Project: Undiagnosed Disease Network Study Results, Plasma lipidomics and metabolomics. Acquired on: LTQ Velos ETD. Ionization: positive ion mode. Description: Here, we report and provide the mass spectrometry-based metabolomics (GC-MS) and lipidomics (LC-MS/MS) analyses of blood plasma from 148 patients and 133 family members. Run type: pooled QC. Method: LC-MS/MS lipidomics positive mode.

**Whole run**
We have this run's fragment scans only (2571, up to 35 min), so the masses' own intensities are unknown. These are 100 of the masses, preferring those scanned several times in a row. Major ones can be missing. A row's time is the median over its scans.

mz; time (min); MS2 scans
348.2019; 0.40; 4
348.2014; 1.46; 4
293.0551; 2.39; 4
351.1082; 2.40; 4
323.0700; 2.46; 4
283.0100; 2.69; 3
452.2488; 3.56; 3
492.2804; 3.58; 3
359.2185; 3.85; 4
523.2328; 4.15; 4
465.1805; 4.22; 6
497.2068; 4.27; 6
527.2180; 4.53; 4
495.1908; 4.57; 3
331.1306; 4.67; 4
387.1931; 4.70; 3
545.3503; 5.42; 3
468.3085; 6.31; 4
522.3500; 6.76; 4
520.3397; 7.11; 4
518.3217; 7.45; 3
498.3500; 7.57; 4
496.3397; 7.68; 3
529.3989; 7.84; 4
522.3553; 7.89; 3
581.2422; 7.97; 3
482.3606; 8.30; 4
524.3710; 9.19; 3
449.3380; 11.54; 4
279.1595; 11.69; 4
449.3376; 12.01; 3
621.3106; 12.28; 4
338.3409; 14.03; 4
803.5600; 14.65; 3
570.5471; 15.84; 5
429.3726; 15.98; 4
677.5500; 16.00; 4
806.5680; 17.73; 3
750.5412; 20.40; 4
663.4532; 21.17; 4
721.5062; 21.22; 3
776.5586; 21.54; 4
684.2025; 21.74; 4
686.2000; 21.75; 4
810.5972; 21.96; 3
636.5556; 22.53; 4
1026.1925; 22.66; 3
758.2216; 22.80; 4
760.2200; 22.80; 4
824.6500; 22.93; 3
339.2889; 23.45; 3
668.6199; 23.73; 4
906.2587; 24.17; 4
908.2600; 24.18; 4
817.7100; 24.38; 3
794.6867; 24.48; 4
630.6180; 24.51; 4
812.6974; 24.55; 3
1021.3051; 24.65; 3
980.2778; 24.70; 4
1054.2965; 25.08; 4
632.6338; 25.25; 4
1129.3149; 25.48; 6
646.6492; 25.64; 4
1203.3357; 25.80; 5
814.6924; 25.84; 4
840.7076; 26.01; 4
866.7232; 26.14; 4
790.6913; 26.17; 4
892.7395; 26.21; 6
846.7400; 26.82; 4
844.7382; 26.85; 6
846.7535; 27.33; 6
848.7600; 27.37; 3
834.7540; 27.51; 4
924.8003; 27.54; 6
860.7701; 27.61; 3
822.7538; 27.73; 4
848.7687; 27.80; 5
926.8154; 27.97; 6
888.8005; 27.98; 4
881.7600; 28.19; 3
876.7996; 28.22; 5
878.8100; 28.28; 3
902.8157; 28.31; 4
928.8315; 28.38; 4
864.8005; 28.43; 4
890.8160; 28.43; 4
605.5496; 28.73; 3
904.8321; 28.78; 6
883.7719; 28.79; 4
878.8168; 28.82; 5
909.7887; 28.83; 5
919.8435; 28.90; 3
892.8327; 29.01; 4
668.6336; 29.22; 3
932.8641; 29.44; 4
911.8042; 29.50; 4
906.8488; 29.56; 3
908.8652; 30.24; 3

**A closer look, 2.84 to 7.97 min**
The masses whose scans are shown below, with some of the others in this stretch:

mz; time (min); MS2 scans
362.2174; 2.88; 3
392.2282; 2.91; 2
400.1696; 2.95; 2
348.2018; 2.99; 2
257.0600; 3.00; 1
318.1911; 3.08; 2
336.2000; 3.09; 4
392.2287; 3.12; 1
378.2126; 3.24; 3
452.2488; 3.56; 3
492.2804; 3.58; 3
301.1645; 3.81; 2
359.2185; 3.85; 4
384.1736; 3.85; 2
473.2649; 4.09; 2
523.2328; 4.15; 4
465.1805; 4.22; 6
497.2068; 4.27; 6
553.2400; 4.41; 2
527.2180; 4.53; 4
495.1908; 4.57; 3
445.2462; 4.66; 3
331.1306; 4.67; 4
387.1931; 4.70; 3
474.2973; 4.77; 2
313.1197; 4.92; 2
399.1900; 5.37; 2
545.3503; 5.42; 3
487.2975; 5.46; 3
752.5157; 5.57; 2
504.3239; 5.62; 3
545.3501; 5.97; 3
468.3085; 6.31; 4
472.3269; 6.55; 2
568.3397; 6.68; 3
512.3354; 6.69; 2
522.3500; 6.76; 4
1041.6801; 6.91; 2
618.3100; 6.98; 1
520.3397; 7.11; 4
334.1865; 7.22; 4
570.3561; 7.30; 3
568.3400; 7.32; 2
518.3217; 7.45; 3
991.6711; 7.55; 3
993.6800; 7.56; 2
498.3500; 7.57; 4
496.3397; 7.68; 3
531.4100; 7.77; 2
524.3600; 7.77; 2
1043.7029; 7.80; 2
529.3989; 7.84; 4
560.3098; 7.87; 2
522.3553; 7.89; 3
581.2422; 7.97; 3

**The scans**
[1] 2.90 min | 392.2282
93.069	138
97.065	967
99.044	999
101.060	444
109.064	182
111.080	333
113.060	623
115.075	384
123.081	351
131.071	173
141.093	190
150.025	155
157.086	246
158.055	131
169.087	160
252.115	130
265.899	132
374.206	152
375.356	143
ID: Ion formula probably C18H34NO8+.
Assigned peaks: 97.065 C6H9O+ | 99.044 C5H7O2+ | 101.060 C5H9O2+ | 109.064 C7H9O+ | 111.080 C7H11O+ | 113.060 C6H9O2+ | 115.075 C6H11O2+ | 123.081 C8H11O+ | 131.071 C6H11O3+ | 157.086 C8H13O3+ | 169.087 C9H13O3+

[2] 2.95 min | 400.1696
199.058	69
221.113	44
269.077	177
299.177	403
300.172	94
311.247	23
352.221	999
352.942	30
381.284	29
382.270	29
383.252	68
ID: Ion formula probably C21H26N3O3S+. A better scan would help confirm this.

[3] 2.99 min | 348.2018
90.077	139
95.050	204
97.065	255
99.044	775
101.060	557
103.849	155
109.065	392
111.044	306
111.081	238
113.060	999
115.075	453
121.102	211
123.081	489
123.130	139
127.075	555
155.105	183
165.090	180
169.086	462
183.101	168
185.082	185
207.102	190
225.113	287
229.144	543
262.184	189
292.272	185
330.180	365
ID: Ion C16H30NO7+, likely [M+NH4]+ of C16H26O7; structure open.
Assigned peaks: 95.050 C6H7O+ | 97.065 C6H9O+ | 99.044 C5H7O2+ | 101.060 C5H9O2+ | 109.065 C7H9O+ | 111.044 C6H7O2+ | 111.081 C7H11O+ | 113.060 C6H9O2+ | 115.075 C6H11O2+ | 121.102 C9H13+ | 123.081 C8H11O+ | 127.075 C7H11O2+ | 165.090 C10H13O2+ | 169.086 C9H13O3+ | 183.101 C10H15O3+ | 229.144 C12H21O4+

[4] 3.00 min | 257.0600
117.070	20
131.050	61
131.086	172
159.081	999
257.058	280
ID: Ion formula probably C11H14O5P+.
Assigned peaks: 131.050 C9H7O+ | 131.086 C10H11+ | 159.081 C11H11O+ | 257.058 C11H14O5P+ (precursor)

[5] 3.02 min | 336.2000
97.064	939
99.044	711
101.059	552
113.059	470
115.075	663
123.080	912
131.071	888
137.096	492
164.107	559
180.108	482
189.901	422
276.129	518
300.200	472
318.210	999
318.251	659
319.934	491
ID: Ion formula probably C15H30NO7+. This ion alone may not settle the call.
Assigned peaks: 97.064 C6H9O+ | 99.044 C5H7O2+ | 101.059 C5H9O2+ | 113.059 C6H9O2+ | 115.075 C6H11O2+ | 123.080 C8H11O+ | 131.071 C6H11O3+ | 137.096 C9H13O+ | 164.107 C10H14NO+

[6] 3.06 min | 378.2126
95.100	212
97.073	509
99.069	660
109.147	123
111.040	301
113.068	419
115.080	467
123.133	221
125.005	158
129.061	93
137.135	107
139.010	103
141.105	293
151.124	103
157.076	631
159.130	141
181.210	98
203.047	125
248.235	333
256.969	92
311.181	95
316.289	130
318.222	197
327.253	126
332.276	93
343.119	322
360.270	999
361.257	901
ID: Ion formula probably C17H32NO8+. A better scan would help confirm this.

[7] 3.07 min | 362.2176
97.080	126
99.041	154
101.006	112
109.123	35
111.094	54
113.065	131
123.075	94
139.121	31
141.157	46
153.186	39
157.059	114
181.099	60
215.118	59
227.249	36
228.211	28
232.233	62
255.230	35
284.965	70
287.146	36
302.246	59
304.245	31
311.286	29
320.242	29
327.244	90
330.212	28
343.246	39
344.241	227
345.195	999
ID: Composition C17H32NO7+; not identified further. A better scan would help confirm this.

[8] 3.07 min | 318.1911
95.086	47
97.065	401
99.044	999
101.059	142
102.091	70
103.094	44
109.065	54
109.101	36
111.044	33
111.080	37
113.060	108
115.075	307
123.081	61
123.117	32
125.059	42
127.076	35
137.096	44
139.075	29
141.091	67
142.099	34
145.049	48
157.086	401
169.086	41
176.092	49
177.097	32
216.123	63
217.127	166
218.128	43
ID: Ion C15H28NO6+, likely [M+NH4]+ of C15H24O6; structure open.
Assigned peaks: 95.086 C7H11+ | 97.065 C6H9O+ | 99.044 C5H7O2+ | 101.059 C5H9O2+ | 109.065 C7H9O+ | 113.060 C6H9O2+ | 115.075 C6H11O2+ | 123.081 C8H11O+ | 125.059 C7H9O2+ | 137.096 C9H13O+ | 141.091 C8H13O2+ | 145.049 C6H9O4+ | 157.086 C8H13O3+ | 169.086 C9H13O3+ | 176.092 C7H14NO4+ | 216.123 C10H18NO4+
Ranked candidates for C15H24O6 [M+NH4]+: CC=COC1C(C2COC(C)(C)O2)OC2OC(C)(C)OC21, p=0.11 | none of these, p=0.89

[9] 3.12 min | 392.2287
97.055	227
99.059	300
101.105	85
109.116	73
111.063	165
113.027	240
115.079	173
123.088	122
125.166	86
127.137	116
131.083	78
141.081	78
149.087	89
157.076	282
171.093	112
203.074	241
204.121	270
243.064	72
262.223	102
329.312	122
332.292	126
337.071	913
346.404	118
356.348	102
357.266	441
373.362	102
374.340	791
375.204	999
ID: Losses from the precursor: NH3 to 375.204. By mass alone: 157.076 C10H9N2+.

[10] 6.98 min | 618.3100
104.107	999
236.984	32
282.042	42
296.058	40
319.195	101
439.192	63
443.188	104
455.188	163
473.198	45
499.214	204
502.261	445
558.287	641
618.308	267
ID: By mass alone: 104.107 C5H14NO+. Possible markers: 104.107 (choline). Ranked ion formulas (unconfirmed): C33H48NO8S+ 0.11.

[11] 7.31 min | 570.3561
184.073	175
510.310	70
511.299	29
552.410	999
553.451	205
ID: Ion formula probably C30H53NO7P+. A better scan would help confirm this. Some main peaks are unassigned, so the spectrum may be mixed.

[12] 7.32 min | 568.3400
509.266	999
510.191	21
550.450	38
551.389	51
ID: Ion formula probably C28H52NNaO7P+. Likely class: Glycerophospholipids. A better scan would help confirm this.
Assigned peaks: 509.266 C25H43NaO7P+

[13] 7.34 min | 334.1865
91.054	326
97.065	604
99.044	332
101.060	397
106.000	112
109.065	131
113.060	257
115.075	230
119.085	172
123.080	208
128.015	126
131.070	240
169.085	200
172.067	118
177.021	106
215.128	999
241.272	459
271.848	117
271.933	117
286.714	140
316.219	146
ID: Ion C15H28NO7+, likely [M+NH4]+ of C15H24O7; structure open. A better scan would help confirm this.
Assigned peaks: 91.054 C7H7+ | 97.065 C6H9O+ | 99.044 C5H7O2+ | 101.060 C5H9O2+ | 109.065 C7H9O+ | 113.060 C6H9O2+ | 115.075 C6H11O2+ | 119.085 C9H11+ | 123.080 C8H11O+ | 131.070 C6H11O3+ | 169.085 C9H13O3+ | 215.128 C11H19O4+

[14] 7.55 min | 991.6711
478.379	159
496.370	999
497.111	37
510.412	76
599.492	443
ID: Composition C48H101N2O14P2+; not identified further. A better scan would help confirm this.

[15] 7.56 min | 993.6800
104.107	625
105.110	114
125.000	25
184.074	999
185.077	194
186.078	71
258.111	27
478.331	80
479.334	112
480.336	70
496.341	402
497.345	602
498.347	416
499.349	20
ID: Ion formula probably C48H101N2O14P2+. The selected precursor is its M+2 isotope peak.

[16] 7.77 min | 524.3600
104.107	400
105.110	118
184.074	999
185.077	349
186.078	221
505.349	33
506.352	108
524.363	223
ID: Ion formula probably C26H53NO7P+. The selected precursor is its M+2 isotope peak.

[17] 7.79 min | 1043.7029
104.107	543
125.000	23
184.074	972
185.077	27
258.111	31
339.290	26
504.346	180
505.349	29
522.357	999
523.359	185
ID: Composition C52H105N2O14P2+; not identified further. Likely class: Glycerophospholipids.
Assigned peaks: 104.107 C5H14NO+ | 184.074 C5H15NO4P+

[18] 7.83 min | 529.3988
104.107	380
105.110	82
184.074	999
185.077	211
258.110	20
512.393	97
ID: By mass alone: 104.107 C5H14NO+. Possible markers: 104.107 (choline). Ranked ion formulas (unconfirmed): C25H58N2O7P+ 0.19.

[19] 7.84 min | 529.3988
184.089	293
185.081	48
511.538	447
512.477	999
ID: Ion formula probably C32H53N2O4+. A better scan would help confirm this. Some main peaks are unassigned, so the spectrum may be mixed.

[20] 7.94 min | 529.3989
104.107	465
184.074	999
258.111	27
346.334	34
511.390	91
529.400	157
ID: By mass alone: 104.107 C5H14NO+. Possible markers: 104.107 (choline). Ranked ion formulas (unconfirmed): C25H58N2O7P+ 0.23.

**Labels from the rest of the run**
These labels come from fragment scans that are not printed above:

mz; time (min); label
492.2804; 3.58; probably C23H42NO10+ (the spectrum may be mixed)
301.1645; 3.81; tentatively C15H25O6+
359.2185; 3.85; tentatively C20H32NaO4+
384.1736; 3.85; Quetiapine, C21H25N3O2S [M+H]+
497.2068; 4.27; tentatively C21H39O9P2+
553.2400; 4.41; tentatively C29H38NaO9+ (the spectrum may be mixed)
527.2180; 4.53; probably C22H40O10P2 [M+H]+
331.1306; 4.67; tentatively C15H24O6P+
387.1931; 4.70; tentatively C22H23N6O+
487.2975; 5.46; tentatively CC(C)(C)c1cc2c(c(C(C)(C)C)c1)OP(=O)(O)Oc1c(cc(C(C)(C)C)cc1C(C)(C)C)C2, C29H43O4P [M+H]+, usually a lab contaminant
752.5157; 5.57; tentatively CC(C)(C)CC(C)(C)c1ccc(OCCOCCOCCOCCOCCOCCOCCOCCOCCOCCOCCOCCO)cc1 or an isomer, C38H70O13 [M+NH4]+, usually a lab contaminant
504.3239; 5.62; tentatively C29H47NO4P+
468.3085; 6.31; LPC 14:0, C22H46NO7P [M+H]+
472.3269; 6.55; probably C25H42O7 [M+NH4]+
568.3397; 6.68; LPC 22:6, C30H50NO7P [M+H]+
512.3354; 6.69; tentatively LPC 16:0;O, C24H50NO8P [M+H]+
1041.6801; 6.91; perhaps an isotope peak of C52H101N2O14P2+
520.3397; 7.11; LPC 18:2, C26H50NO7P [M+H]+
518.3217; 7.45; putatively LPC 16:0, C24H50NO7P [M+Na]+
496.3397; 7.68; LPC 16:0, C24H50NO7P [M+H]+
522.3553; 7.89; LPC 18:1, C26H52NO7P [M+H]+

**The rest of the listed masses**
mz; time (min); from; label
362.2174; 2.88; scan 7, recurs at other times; probably C17H32NO7+ (perhaps background, or a peak's tail)
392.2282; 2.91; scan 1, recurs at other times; tentatively C18H34NO8+ (perhaps background, or a peak's tail)
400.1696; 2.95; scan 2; tentatively C21H26N3O3S+
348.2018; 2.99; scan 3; probably C16H26O7 [M+NH4]+
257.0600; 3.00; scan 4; tentatively C11H14O5P+
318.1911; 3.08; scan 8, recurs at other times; probably C15H24O6 [M+NH4]+ (perhaps background, or a peak's tail)
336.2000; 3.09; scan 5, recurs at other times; tentatively C15H30NO7+ (perhaps background, or a peak's tail)
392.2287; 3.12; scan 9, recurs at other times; unlabelled (perhaps background, or a peak's tail)
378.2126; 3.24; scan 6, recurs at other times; tentatively C17H32NO8+ (perhaps background, or a peak's tail)
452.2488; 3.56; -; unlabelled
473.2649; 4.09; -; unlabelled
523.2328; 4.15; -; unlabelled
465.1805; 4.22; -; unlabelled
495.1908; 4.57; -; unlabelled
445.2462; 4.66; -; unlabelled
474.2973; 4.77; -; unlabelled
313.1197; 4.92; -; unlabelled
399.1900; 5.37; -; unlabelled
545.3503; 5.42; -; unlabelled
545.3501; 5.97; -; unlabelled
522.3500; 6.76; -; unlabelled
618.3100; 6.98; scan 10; unlabelled
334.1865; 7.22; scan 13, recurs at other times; probably C15H24O7 [M+NH4]+ (perhaps background, or a peak's tail)
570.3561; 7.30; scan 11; tentatively C30H53NO7P+ (the spectrum may be mixed)
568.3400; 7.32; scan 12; tentatively C28H52NNaO7P+
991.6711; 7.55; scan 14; probably C48H101N2O14P2+
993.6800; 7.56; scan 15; perhaps an isotope peak of C48H101N2O14P2+
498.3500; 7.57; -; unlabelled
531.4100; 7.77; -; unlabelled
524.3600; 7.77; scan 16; perhaps an isotope peak of C26H53NO7P+
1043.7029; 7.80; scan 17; C52H105N2O14P2+
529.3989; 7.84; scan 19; tentatively C32H53N2O4+ (the spectrum may be mixed)
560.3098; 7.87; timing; probably [M+K]+ of the molecule that gives 522.3553 (LPC 18:1)
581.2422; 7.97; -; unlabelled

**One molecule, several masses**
- At 7.89 min, 2 masses probably come from one molecule, LPC 18:1 (C26H52NO7P): 522.3553 [M+H]+ and 560.3098 [M+K]+.